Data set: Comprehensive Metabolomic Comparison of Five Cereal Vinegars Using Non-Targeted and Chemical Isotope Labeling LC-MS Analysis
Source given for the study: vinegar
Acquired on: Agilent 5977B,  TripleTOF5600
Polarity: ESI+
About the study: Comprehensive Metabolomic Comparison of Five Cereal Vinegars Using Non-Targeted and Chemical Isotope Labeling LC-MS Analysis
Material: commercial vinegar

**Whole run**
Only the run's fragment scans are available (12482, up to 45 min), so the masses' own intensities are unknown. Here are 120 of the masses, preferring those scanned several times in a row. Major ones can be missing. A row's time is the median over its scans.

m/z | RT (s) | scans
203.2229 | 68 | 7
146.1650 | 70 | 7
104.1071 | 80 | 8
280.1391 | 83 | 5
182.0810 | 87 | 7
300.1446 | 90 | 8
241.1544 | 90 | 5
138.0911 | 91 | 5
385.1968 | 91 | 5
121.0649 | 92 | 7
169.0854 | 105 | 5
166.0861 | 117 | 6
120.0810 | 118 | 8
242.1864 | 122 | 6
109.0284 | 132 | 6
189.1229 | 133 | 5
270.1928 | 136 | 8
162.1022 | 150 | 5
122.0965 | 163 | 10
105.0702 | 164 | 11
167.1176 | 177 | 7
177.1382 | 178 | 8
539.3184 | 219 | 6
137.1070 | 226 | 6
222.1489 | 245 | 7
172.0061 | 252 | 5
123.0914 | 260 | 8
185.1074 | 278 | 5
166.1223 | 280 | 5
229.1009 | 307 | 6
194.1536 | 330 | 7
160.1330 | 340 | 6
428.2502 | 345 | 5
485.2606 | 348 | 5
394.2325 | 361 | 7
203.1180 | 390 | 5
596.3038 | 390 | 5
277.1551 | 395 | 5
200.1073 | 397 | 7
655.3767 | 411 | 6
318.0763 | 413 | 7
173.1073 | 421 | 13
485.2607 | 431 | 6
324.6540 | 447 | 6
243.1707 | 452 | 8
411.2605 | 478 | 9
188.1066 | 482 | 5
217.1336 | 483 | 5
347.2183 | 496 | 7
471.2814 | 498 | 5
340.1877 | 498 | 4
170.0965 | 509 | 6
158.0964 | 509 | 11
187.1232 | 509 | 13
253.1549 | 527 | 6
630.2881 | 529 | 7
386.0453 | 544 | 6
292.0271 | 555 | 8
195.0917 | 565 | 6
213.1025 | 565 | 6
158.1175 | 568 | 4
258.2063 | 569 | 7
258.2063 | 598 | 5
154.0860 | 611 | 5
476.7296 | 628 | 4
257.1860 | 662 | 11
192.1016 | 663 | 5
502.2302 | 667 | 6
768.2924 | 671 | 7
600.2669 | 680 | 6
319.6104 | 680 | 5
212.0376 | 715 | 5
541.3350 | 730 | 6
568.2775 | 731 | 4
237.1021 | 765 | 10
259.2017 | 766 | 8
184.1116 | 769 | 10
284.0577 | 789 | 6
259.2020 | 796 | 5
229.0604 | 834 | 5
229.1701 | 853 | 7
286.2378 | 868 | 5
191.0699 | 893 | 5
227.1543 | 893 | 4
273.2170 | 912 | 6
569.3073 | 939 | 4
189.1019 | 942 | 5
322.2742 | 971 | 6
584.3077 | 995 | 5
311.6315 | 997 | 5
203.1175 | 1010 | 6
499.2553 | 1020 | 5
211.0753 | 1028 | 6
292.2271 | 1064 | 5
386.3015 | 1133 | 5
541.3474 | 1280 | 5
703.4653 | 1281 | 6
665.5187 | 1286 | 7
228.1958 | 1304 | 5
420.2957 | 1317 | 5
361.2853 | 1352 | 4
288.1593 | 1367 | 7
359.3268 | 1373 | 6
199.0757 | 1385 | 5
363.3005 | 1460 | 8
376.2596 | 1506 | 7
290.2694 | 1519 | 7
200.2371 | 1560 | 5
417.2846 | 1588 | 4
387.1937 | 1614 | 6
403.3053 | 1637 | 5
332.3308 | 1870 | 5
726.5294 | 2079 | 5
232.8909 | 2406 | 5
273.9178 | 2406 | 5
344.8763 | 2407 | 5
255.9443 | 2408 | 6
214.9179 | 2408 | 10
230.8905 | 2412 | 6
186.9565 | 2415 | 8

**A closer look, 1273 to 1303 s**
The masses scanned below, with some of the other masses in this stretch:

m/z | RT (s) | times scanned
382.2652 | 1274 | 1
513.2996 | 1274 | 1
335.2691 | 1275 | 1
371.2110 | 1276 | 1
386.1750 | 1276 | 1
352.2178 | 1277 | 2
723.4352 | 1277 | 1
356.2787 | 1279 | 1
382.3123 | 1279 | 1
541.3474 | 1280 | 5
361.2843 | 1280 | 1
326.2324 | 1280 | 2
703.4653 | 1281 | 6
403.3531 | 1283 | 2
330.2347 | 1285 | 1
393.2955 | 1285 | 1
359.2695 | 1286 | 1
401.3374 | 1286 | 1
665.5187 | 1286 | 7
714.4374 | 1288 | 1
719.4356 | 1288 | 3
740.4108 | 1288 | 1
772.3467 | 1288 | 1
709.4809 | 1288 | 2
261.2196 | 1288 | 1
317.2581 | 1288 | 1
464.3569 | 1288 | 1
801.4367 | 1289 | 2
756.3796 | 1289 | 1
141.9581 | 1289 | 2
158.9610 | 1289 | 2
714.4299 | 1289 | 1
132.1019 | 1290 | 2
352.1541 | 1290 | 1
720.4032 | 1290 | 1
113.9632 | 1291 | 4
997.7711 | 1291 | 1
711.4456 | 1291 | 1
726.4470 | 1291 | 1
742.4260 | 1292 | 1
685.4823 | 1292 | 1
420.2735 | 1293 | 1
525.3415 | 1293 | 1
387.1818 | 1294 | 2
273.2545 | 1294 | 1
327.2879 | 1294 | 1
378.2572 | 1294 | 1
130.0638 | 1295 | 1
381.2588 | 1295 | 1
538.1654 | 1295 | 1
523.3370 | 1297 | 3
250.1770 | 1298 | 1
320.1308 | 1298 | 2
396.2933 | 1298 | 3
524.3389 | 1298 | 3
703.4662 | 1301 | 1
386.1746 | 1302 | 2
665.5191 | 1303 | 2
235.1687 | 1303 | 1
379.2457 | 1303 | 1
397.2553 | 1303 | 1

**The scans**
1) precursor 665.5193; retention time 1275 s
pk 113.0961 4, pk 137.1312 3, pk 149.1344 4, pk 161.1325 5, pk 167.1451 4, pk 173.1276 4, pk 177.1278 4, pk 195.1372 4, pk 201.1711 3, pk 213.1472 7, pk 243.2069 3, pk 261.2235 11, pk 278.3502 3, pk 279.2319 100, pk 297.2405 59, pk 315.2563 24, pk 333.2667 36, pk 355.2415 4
Ion C36H73O10+, likely [2M+H]+ of C18H36O5; structure open. Estimated probability 0.85. Class: Fatty Acyls. This ion alone may not settle the call.

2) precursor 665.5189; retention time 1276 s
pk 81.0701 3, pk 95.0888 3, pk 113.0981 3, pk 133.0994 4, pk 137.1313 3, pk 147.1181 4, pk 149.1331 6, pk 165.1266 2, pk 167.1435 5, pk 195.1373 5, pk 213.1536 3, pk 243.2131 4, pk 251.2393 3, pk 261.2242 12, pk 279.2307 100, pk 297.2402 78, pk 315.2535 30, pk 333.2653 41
Ion formula C36H73O10+; adduct and structure open. Estimated probability 0.99. Class: Fatty Acyls.

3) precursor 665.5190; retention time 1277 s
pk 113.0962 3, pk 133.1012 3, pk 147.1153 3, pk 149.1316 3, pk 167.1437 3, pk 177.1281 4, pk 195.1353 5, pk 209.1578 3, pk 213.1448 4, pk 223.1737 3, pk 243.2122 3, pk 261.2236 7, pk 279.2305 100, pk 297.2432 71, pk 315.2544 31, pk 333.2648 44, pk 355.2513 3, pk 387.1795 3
Ion formula C36H73O10+; adduct and structure open. Estimated probability 0.99. Class: Fatty Acyls.

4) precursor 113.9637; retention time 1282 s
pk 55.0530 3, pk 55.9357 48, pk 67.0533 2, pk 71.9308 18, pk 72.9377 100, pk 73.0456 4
Likely inorganic or metal-containing ion. Estimated probability 0.80.

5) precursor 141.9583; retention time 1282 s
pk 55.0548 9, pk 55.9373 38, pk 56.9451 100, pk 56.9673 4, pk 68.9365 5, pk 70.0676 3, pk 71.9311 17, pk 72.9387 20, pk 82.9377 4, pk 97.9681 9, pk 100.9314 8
Likely inorganic or metal-containing ion. Estimated probability 0.80.

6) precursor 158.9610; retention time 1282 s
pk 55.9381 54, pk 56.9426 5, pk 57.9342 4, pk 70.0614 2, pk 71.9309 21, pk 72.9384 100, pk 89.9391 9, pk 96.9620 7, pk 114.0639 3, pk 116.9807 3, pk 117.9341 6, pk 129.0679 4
Likely inorganic or metal-containing ion. Estimated probability 0.80.

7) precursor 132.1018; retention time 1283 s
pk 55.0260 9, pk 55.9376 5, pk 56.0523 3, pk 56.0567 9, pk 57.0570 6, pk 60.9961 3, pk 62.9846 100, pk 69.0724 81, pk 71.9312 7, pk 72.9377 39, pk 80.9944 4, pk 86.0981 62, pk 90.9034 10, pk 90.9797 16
Ion formula C6H14NO2+; adduct and structure open. Much of the strong signal is not assigned to this ion.

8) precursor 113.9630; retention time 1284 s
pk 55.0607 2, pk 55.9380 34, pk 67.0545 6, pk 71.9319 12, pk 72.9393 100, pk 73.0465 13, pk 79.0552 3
Likely inorganic or metal-containing ion. Estimated probability 0.80.

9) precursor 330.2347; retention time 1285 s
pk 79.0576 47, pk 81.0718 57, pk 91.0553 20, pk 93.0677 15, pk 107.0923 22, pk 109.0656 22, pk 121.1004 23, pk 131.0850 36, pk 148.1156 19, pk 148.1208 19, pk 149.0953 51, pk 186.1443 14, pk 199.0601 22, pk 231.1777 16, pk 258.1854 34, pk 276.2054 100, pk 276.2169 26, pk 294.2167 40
Precursor loses 3 H2O to 276.2054. Fragments with one fitting formula: 109.0656 C7H9O+, 91.0553 C7H7+. Often a marker: 91.0553 (benzyl or tropylium); isomers are possible.

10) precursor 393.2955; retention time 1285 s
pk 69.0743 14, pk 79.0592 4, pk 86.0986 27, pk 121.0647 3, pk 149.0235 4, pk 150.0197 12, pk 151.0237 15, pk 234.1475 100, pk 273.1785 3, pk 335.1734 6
Ranked ion formulas (unconfirmed): C19H41N2O6+, score 0.21.

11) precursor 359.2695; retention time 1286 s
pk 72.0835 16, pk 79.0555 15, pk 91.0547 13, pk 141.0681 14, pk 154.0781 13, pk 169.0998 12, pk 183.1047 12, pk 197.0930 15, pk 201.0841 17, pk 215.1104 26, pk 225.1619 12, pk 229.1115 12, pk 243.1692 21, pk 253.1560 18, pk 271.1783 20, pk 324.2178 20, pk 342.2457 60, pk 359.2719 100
Precursor loses NH3 to 342.2457. Fragments with one fitting formula: 91.0547 C7H7+, 79.0555 C6H7+. Often a marker: 91.0547 (benzyl or tropylium); isomers are possible.

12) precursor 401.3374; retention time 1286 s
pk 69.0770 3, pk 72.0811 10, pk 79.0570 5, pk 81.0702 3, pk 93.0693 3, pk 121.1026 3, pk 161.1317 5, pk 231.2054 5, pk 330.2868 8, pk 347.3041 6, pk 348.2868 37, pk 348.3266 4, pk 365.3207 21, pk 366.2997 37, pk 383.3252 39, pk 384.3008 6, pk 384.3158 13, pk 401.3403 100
Ion C22H45N2O4+, likely [M+H]+ of C22H44N2O4; structure open. Estimated probability 0.96. Class: Fatty Acyls.

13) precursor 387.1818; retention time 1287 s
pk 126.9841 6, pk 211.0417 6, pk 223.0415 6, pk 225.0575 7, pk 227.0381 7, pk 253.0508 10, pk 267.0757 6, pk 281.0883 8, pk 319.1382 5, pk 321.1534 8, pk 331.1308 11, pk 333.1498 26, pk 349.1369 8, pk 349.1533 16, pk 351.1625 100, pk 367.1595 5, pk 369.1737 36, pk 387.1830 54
Ranked ion formulas (unconfirmed): C20H24FN4O3+, score 0.16. Precursor loses H2O to 369.1737, 2 H2O to 351.1625, 3 H2O to 333.1498.

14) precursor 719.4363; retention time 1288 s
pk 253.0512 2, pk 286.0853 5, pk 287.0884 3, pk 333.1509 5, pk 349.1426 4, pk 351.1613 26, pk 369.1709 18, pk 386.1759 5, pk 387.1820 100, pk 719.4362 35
Ranked ion formulas (unconfirmed): C40H63O11+, score 0.30.

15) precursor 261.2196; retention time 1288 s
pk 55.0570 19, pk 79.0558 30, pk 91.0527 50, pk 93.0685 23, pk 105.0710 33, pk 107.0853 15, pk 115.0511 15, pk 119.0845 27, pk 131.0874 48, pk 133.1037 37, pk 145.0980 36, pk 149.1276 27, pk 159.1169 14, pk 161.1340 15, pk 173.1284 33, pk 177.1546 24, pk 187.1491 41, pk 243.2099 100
Precursor loses H2O to 243.2099. Fragments with one fitting formula: 159.1169 C12H15+, 107.0853 C8H11+.

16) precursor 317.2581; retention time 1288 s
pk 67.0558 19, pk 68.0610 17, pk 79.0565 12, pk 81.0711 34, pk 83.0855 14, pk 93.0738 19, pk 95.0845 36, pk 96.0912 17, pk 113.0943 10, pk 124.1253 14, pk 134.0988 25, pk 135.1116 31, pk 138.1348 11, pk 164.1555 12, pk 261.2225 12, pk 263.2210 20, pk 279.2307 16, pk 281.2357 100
Fragments with one fitting formula: 83.0855 C6H11+, 81.0711 C6H9+.

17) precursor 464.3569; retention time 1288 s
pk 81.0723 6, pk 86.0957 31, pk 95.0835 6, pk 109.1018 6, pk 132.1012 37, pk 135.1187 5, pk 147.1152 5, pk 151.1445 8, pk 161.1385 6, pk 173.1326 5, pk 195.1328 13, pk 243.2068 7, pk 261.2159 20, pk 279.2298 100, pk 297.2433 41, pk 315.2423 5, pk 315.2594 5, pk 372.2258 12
Fragments with one fitting formula: 109.1018 C8H13+, 86.0957 C5H12N+. Often a marker: 86.0957 (leucine or isoleucine immonium); isomers are possible.

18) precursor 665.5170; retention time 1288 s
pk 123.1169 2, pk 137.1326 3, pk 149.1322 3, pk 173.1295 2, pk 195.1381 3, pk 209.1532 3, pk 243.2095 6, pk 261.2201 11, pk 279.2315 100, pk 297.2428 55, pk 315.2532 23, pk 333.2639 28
Ion formula C36H73O10+; adduct and structure open. Estimated probability 0.99. Class: Fatty Acyls.

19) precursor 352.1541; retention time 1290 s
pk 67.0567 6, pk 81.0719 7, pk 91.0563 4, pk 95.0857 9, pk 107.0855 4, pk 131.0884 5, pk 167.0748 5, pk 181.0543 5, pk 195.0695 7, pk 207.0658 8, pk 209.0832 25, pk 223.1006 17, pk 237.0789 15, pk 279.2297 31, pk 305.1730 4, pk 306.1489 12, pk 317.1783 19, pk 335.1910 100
Precursor loses CH2O2 to 306.1489. Fragments with one fitting formula: 95.0857 C7H11+.

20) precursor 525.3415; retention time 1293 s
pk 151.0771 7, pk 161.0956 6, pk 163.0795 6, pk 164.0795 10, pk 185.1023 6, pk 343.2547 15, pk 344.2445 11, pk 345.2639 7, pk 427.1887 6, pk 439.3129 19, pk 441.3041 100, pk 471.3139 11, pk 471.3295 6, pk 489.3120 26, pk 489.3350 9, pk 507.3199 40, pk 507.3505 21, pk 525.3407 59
Ion formula probably C29H49O8+.

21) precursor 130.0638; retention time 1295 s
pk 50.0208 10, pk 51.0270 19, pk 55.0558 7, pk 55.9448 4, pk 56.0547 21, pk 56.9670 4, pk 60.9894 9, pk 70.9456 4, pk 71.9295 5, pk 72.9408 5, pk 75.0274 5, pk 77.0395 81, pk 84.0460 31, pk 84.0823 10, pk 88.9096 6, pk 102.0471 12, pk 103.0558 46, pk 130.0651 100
Ion formula C9H8N+; adduct and structure open.

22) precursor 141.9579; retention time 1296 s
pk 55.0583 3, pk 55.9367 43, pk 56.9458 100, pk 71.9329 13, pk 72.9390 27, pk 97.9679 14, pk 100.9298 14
Likely inorganic or metal-containing ion. Estimated probability 0.80.

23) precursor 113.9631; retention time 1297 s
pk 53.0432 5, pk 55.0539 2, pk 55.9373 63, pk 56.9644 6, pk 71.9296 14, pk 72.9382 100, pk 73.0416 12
Likely inorganic or metal-containing ion. Estimated probability 0.80.

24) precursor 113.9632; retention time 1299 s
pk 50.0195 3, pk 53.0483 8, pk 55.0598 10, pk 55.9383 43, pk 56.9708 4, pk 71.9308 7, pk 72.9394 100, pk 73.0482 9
Likely inorganic or metal-containing ion. Estimated probability 0.80.

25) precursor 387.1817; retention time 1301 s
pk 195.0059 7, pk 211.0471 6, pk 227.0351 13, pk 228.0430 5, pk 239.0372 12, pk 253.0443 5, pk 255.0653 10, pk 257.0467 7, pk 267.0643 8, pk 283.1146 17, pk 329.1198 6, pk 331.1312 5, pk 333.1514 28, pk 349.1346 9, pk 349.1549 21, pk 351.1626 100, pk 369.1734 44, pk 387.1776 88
Precursor loses H2O to 369.1734, 2 H2O to 351.1626, 3 H2O to 333.1514.

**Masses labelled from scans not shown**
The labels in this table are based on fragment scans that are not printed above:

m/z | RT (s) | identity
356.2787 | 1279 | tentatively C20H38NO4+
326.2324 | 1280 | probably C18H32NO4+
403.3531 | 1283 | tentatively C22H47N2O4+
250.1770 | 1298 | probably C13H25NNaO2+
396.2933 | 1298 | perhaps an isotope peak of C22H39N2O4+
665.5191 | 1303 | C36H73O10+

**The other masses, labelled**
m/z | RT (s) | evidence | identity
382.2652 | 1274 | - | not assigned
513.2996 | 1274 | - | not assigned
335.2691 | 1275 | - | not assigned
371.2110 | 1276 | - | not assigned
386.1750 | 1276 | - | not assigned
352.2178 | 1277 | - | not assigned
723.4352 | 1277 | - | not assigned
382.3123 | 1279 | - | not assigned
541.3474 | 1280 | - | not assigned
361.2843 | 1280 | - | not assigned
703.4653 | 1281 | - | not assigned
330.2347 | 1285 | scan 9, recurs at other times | not assigned (perhaps background, or a peak's tail)
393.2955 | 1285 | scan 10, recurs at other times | not assigned (perhaps background, or a peak's tail)
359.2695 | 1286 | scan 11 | not assigned
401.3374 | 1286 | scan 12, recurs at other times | probably C22H44N2O4 [M+H]+ (perhaps background, or a peak's tail)
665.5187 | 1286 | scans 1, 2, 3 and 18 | probably C18H36O5 [2M+H]+
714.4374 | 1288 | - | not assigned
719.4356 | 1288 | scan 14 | not assigned
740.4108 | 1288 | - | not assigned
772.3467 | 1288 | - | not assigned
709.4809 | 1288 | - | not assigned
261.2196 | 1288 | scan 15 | not assigned
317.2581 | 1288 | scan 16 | not assigned
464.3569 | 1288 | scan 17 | not assigned
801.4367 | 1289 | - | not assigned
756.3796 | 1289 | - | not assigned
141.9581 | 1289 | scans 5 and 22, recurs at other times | probably an inorganic or metal-containing ion (perhaps background, or a peak's tail)
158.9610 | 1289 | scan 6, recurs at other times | probably an inorganic or metal-containing ion (perhaps background, or a peak's tail)
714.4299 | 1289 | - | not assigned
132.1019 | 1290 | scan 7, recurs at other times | probably C6H14NO2+ (the spectrum may be mixed) (perhaps background, or a peak's tail)
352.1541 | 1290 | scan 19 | not assigned
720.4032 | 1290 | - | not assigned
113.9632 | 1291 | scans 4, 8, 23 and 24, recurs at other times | probably an inorganic or metal-containing ion (perhaps background, or a peak's tail)
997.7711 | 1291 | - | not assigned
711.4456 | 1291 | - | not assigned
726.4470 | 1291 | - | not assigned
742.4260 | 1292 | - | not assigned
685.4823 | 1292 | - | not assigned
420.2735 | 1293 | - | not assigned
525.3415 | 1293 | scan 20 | tentatively C29H49O8+
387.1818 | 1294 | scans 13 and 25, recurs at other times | not assigned (perhaps background, or a peak's tail)
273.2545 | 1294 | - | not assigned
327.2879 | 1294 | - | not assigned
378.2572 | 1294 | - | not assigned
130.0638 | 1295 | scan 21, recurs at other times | probably C9H8N+ (perhaps background, or a peak's tail)
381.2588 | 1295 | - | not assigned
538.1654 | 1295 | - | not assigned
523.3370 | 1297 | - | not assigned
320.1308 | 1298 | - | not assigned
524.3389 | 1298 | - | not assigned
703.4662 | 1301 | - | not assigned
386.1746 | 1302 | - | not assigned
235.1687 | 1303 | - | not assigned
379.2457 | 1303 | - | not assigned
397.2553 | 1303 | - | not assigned